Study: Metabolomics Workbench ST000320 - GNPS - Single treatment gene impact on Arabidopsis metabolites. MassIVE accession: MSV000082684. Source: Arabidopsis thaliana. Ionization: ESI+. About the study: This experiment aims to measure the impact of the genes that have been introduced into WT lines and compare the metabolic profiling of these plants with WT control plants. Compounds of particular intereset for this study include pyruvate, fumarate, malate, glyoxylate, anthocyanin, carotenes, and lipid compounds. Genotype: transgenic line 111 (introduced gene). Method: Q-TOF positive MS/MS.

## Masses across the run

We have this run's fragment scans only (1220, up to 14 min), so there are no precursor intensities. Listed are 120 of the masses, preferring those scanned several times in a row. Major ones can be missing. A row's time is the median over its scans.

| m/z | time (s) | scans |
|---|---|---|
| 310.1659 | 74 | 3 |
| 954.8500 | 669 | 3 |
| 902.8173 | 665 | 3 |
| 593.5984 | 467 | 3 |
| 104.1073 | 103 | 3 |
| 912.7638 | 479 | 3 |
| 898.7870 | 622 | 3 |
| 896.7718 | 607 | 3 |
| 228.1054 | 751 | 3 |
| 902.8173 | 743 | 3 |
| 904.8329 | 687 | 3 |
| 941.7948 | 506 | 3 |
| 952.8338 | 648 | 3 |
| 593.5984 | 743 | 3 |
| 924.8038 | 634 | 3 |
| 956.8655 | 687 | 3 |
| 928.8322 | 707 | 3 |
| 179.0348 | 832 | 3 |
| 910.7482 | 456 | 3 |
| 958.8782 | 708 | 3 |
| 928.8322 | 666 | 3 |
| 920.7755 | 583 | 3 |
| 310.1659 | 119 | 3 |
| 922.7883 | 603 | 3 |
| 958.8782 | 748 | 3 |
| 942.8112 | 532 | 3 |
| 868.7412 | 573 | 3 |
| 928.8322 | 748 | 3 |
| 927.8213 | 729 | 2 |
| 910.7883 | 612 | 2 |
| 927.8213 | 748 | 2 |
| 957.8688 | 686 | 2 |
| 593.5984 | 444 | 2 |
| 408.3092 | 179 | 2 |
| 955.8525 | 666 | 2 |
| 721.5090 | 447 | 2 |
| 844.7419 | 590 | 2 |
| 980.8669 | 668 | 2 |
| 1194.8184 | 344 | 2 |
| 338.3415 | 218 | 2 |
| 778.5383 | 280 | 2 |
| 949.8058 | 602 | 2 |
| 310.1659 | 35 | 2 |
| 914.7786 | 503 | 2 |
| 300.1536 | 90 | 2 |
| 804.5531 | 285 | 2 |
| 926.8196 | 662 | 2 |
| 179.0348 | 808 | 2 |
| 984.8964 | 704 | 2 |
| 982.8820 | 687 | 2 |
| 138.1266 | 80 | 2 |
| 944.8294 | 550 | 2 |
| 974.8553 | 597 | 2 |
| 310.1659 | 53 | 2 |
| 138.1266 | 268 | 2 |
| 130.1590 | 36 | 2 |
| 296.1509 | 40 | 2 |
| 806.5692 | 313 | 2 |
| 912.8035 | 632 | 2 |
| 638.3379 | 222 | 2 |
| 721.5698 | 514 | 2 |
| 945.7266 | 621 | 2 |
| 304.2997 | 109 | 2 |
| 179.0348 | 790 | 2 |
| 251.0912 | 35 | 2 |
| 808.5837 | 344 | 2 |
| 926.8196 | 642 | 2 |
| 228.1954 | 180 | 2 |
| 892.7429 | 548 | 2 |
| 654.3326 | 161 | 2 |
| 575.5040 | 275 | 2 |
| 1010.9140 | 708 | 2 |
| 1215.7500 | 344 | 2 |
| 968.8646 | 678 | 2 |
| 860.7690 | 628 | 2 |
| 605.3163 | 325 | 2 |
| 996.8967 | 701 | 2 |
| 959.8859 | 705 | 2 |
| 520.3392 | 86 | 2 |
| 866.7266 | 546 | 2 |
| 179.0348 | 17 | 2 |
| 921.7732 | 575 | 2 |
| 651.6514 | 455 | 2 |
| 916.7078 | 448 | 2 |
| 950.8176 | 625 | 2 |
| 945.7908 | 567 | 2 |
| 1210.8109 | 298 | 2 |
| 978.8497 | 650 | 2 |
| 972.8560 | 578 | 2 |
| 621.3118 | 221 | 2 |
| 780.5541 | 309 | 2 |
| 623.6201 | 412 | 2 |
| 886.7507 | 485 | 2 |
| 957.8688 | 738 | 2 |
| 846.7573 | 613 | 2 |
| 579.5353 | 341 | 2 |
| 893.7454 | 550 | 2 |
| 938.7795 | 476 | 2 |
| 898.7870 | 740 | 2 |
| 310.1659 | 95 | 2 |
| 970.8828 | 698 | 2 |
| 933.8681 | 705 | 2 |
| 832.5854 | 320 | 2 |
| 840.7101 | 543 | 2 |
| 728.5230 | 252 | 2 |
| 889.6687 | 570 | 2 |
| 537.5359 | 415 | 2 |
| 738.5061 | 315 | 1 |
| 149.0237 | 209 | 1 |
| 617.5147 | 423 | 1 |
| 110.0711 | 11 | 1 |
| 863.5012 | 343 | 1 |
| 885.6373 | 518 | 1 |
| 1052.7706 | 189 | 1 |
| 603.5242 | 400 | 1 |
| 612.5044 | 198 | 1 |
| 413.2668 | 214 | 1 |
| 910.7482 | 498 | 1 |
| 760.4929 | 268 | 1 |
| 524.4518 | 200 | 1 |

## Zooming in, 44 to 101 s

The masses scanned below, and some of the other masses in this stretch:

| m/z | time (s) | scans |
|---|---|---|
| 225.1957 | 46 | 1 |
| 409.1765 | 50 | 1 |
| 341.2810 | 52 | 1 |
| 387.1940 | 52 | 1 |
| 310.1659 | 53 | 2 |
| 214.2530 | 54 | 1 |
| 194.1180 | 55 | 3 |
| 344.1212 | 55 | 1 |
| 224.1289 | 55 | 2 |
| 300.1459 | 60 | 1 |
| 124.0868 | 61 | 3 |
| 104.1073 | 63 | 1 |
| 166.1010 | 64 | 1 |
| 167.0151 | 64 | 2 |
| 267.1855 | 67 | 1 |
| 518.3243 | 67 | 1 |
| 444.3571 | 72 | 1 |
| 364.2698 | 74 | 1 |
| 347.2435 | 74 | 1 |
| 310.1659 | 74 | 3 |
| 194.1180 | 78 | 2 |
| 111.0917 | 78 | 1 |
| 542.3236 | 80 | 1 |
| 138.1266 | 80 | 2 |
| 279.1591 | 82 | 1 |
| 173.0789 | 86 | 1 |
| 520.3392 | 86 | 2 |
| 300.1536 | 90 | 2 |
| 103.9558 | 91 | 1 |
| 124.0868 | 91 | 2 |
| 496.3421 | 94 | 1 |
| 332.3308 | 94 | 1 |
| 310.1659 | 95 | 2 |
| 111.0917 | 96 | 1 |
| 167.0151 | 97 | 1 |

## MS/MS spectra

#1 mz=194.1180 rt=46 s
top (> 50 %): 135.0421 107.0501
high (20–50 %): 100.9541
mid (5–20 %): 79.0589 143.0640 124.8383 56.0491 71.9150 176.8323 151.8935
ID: The ion is C11H16NO2+. This scan alone may not settle the call. Much of the strong signal is not assigned to this ion.

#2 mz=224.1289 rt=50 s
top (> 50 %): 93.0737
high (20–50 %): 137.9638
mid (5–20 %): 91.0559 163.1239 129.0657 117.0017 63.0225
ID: Ion formula probably C12H18NO3+. Much of the strong signal is not assigned to this ion.

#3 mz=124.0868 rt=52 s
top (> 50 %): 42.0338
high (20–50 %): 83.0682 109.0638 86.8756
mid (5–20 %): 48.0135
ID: Likely formula C6H9N3 ([M+H]+, ion C6H10N3+).
Peak assignments:
- 109.0638 = C5H7N3+•
- 42.0338 = C2H4N+
Structure candidates for C6H9N3 [M+H]+, most likely first:
- 3,6-dimethylpyrimidin-4-amine, CC1=C=C(N)N(C)C=N1 (12%)
- 2-N-methylpyridine-2,5-diamine, CNc1ccc(N)cn1 (4%)
- 1-methyl-2-methylidenepyrimidin-5-amine, C=C1N=CC(N)=CN1C (4%)
- none of these (80%)

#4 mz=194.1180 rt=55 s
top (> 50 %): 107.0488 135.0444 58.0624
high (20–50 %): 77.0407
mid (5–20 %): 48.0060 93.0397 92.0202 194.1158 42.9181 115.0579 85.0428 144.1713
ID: The ion is C11H16NO2+. This scan alone may not settle the call.
Peak assignments:
- 194.1158 = precursor
- 135.0444 = C8H7O2+
- 107.0488 = C7H7O+

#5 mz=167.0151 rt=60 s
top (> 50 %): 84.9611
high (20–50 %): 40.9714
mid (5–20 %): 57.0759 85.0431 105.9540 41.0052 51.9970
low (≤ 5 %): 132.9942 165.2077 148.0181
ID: Reads as inorganic or metal-containing ion. This scan alone may not settle the call.

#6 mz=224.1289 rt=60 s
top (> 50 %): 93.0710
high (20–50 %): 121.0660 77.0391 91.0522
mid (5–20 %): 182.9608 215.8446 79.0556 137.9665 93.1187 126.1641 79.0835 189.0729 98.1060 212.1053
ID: Ion formula probably C12H18NO3+. The call may need more than this one scan.
Peak assignments:
- 121.0660 = C8H9O+
- 93.0710 = C7H9+
- 77.0391 = C6H5+

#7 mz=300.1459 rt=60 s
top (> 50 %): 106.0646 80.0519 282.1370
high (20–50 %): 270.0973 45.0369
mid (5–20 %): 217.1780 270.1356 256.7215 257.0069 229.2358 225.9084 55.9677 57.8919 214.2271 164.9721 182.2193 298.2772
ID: Precursor loses CH2O to 270.1356. By mass alone: 106.0646 C7H8N+.

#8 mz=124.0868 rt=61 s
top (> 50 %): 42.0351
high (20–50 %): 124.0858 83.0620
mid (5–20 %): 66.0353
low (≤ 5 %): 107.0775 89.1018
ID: The ion is C6H10N3+. This scan alone may not settle the call.

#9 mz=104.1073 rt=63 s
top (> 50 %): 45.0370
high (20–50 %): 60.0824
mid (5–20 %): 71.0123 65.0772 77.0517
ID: The ion is C5H14NO+. Much of the strong signal is not assigned to this ion.

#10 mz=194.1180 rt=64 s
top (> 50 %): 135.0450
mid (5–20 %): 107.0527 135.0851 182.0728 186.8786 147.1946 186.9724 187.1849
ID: The ion is C11H16NO2+.
Peak assignments:
- 135.0450 = C8H7O2+

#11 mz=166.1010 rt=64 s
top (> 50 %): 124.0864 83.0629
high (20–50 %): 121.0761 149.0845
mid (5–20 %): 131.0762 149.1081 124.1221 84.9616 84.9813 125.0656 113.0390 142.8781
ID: Unknown.

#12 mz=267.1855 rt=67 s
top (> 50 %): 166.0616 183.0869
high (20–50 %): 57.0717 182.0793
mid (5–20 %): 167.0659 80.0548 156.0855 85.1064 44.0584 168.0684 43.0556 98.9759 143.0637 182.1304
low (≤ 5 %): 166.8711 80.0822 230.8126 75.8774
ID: Ion formula probably C18H23N2+. Much of the strong signal is not assigned to this ion.

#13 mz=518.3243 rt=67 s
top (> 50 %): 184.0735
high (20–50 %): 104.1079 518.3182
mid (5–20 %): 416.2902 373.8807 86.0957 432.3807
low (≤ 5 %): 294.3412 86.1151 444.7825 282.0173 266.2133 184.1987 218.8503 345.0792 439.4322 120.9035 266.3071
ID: Level 3: LPC 18:3 | C26H48NO7P | [M+H]+. The chain is known only by its carbons and double bonds.
Peak assignments:
- 184.0735 = C5H15NO4P+
- 104.1079 = C5H14NO+
- 86.0957 = C5H12N+

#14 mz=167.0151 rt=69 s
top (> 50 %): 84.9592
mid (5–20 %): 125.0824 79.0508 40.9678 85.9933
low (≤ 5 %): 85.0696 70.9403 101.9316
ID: Reads as inorganic or metal-containing ion.

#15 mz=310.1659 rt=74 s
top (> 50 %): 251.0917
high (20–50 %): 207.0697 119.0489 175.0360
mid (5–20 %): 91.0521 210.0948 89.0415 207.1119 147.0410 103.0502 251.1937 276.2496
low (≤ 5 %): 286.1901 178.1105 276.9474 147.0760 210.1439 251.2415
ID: The ion is C16H24NO5+. Likely class: Cinnamic acids and derivatives. This scan alone may not settle the call.
Peak assignments:
- 251.0917 = C13H15O5+
- 119.0489 = C8H7O+

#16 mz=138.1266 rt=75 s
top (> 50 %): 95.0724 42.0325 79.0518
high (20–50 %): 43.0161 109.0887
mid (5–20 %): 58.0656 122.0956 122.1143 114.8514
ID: Precursor loses C3H9N to 79.0518. By mass alone: 58.0656 C3H8N+.

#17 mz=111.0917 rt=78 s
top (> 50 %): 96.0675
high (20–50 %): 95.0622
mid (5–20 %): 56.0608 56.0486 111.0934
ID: The ion is C6H11N2+.
Peak assignments:
- 56.0486 = C3H6N+

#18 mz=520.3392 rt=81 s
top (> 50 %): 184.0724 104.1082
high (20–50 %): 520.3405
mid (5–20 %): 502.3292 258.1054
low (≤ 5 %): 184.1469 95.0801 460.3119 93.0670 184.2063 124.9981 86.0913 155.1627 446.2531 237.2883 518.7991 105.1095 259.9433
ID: LPC 18:2, C26H50NO7P, [M+H]+; lysophosphatidylcholine by its class-specific fragments.
Peak assignments:
- 520.3405 = precursor
- 502.3292 = C26H49NO6P+
- 184.0724 = C5H15NO4P+
- 104.1082 = C5H14NO+

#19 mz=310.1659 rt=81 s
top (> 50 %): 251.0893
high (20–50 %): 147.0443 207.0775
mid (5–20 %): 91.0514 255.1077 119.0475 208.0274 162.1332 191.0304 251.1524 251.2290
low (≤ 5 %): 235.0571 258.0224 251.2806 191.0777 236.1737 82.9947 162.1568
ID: The ion is C16H24NO5+.

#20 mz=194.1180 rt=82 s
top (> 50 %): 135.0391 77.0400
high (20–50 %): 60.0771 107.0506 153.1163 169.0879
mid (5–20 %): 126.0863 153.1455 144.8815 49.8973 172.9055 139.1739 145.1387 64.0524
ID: The ion is C11H16NO2+. This scan alone may not settle the call. Much of the strong signal is not assigned to this ion.

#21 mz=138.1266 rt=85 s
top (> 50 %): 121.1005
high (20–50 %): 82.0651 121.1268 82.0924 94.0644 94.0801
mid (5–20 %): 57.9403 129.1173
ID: Precursor loses NH3 to 121.1005. By mass alone: 121.1005 C9H13+, 82.0651 C5H8N+.

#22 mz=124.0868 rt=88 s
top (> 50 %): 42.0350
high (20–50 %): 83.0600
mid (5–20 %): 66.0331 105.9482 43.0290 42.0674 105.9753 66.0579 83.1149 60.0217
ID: The ion is C6H10N3+. This scan alone may not settle the call.

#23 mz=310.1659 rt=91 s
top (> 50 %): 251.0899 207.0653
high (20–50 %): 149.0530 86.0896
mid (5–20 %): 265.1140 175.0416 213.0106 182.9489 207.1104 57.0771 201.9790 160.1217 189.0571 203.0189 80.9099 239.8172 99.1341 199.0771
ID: The ion is C16H24NO5+.

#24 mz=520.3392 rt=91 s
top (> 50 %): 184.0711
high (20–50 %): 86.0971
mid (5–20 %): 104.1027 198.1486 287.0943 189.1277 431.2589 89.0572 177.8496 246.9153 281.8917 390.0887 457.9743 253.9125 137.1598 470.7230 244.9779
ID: Ion formula probably C26H51NO7P+.

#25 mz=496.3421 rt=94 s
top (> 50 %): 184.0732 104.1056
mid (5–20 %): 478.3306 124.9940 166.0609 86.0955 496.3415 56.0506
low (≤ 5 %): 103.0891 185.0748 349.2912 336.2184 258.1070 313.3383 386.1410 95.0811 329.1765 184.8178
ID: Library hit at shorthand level: LPC 16:0 | C24H50NO7P | [M+H]+.
Peak assignments:
- 496.3415 = precursor
- 478.3306 = C24H49NO6P+
- 184.0732 = C5H15NO4P+
- 86.0955 = C5H12N+

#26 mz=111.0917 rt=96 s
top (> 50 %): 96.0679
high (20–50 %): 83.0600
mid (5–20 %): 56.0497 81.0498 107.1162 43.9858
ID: The ion is C6H11N2+.
Peak assignments:
- 83.0600 = C4H7N2+
- 56.0497 = C3H6N+

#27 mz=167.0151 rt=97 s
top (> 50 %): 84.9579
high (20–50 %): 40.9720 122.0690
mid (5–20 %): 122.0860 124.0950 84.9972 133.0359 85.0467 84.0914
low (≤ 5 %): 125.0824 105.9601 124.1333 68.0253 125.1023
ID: Reads as inorganic or metal-containing ion.

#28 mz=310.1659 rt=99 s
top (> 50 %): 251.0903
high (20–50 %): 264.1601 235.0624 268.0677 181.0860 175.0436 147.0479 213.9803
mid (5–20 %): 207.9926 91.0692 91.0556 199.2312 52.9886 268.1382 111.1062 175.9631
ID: The ion is C16H24NO5+. Much of the strong signal is not assigned to this ion.

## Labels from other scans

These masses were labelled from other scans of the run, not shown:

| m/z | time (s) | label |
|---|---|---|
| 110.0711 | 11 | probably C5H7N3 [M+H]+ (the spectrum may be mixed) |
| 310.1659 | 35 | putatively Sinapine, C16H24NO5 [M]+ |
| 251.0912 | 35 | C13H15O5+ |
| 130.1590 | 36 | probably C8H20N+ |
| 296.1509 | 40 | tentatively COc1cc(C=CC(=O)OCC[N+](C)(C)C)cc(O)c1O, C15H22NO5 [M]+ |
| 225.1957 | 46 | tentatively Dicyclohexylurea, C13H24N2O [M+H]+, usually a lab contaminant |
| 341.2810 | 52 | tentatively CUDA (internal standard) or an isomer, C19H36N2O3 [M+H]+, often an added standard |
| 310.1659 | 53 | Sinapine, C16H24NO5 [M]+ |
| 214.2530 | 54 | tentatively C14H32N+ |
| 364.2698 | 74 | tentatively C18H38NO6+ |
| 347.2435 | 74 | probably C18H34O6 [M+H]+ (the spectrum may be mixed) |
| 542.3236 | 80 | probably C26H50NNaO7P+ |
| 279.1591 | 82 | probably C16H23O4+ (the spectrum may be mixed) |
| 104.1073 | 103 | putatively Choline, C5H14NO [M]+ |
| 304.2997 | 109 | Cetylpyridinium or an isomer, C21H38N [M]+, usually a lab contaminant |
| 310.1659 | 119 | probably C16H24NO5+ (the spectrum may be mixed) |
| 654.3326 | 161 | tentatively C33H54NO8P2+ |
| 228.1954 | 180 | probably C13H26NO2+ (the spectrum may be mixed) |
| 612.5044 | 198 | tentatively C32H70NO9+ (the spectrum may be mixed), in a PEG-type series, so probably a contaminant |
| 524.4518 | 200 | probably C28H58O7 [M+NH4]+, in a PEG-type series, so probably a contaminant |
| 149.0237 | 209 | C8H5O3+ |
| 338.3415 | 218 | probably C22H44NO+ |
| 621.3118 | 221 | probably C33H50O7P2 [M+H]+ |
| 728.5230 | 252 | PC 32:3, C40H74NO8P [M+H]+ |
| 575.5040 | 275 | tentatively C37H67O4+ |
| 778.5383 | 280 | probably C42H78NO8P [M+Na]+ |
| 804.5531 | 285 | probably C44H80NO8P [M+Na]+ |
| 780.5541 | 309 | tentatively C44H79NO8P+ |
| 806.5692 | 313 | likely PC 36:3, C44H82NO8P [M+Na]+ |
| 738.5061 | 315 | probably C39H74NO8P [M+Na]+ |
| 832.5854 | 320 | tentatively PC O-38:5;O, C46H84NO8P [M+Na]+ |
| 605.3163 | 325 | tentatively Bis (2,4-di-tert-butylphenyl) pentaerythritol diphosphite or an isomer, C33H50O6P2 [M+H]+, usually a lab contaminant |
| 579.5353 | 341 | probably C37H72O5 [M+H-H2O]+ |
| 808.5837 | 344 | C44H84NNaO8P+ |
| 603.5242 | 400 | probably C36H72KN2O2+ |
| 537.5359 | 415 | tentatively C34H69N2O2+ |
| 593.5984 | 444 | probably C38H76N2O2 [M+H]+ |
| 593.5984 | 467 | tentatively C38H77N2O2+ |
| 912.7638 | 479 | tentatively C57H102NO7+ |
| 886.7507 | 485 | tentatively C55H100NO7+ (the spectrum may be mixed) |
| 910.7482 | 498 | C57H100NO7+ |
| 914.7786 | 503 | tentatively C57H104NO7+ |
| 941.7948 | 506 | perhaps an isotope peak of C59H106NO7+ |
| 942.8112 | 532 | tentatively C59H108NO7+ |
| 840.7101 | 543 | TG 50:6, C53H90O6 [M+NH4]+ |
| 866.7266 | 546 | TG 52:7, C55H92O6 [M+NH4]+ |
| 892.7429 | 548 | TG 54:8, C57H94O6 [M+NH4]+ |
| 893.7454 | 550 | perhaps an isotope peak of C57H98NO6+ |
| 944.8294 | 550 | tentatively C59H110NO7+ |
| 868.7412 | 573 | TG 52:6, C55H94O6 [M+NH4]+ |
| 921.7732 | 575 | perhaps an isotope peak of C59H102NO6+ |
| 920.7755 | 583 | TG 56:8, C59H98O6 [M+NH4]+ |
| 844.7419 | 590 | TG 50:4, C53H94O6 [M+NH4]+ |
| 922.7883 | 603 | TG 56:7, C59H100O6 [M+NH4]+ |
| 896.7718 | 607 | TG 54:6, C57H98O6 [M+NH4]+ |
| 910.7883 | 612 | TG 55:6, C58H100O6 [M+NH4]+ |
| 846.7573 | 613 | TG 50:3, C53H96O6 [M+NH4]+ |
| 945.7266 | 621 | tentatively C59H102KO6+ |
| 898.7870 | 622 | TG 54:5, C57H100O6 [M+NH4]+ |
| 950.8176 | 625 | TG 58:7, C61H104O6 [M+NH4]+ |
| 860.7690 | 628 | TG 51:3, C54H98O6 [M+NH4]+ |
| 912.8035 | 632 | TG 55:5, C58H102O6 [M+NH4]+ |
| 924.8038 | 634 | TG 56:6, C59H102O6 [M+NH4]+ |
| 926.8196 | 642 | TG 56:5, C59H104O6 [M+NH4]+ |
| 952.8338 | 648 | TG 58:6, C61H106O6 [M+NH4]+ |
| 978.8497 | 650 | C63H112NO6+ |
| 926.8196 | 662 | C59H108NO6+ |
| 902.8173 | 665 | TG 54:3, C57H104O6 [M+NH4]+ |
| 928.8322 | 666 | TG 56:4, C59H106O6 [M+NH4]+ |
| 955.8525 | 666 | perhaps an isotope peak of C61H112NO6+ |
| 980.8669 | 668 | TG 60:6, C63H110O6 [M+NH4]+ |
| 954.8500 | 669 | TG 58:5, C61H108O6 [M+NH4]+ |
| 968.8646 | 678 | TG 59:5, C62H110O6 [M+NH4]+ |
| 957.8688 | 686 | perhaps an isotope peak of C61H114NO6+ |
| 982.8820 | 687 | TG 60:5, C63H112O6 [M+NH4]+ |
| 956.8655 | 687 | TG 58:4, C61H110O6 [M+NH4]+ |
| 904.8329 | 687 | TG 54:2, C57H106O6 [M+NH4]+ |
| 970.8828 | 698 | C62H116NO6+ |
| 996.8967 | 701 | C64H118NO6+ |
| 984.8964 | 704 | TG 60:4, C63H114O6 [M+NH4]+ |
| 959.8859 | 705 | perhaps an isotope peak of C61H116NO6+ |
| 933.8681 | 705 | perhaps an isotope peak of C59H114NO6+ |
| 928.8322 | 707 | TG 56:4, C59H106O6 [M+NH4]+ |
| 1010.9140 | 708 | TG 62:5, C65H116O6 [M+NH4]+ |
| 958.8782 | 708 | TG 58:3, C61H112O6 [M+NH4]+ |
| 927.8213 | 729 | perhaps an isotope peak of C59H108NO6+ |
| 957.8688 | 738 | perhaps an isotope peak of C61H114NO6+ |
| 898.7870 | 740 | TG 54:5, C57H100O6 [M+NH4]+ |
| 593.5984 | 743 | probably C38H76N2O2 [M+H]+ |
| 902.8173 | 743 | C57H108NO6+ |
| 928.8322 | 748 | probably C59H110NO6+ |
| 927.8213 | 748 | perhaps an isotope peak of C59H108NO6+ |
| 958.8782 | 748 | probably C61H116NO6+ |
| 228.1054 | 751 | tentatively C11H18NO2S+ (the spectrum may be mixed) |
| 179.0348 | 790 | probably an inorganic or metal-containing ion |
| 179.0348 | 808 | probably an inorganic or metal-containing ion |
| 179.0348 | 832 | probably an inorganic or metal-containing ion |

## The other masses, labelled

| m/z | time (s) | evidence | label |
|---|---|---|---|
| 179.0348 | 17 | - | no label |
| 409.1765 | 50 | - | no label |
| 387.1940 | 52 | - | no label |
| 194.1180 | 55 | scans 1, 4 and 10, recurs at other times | probably C11H16NO2+ (the spectrum may be mixed) (perhaps background, or a peak's tail) |
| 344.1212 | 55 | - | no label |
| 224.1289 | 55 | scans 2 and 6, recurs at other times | tentatively C12H18NO3+ (the spectrum may be mixed) (perhaps background, or a peak's tail) |
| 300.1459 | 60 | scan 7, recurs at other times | no label (perhaps background, or a peak's tail) |
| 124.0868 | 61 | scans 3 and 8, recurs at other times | probably C6H9N3 [M+H]+ (perhaps background, or a peak's tail) |
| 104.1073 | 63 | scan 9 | probably C5H14NO+ (the spectrum may be mixed) |
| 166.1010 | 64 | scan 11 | no label |
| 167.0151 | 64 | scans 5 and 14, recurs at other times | probably an inorganic or metal-containing ion (perhaps background, or a peak's tail) |
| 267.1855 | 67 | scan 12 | tentatively C18H23N2+ (the spectrum may be mixed) |
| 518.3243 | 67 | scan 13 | LPC 18:3, C26H48NO7P [M+H]+ |
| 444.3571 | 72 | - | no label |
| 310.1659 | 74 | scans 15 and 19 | probably C16H24NO5+ |
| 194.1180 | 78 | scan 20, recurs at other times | probably C11H16NO2+ (the spectrum may be mixed) (perhaps background, or a peak's tail) |
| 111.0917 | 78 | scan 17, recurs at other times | C6H11N2+ (perhaps background, or a peak's tail) |
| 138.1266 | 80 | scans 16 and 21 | no label |
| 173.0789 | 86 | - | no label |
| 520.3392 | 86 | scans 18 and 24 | LPC 18:2, C26H50NO7P [M+H]+ |
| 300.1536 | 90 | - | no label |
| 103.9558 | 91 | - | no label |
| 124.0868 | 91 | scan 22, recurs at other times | probably C6H10N3+ (perhaps background, or a peak's tail) |
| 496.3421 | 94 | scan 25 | putatively LPC 16:0, C24H50NO7P [M+H]+ |
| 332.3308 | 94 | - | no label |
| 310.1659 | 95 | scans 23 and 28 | probably C16H24NO5+ |
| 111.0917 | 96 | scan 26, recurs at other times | C6H11N2+ (perhaps background, or a peak's tail) |
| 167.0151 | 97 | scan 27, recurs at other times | probably an inorganic or metal-containing ion (perhaps background, or a peak's tail) |
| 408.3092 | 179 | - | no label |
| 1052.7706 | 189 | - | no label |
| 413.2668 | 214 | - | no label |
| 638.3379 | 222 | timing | probably [M+NH4]+ of the molecule that gives 621.3118 (C33H50O7P2) |
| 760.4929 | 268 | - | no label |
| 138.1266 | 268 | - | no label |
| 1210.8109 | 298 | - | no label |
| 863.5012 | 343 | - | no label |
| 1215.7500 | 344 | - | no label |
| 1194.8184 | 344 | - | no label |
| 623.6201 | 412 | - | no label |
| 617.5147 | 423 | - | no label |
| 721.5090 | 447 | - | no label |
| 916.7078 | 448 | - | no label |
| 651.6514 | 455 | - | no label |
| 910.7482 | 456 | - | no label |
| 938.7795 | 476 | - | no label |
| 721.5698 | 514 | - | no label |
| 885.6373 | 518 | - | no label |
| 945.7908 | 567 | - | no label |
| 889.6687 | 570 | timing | probably [M+K]+ of the molecule that gives 868.7412 (TG 52:6) |
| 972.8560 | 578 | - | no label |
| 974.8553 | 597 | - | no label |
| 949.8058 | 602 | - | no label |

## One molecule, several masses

- At 221 s, 2 masses probably come from one molecule, C33H50O7P2: 621.3118 [M+H]+ and 638.3379 [M+NH4]+.
- At 573 s, 2 masses probably come from one molecule, TG 52:6 (C55H94O6): 868.7412 [M+NH4]+ and 889.6687 [M+K]+.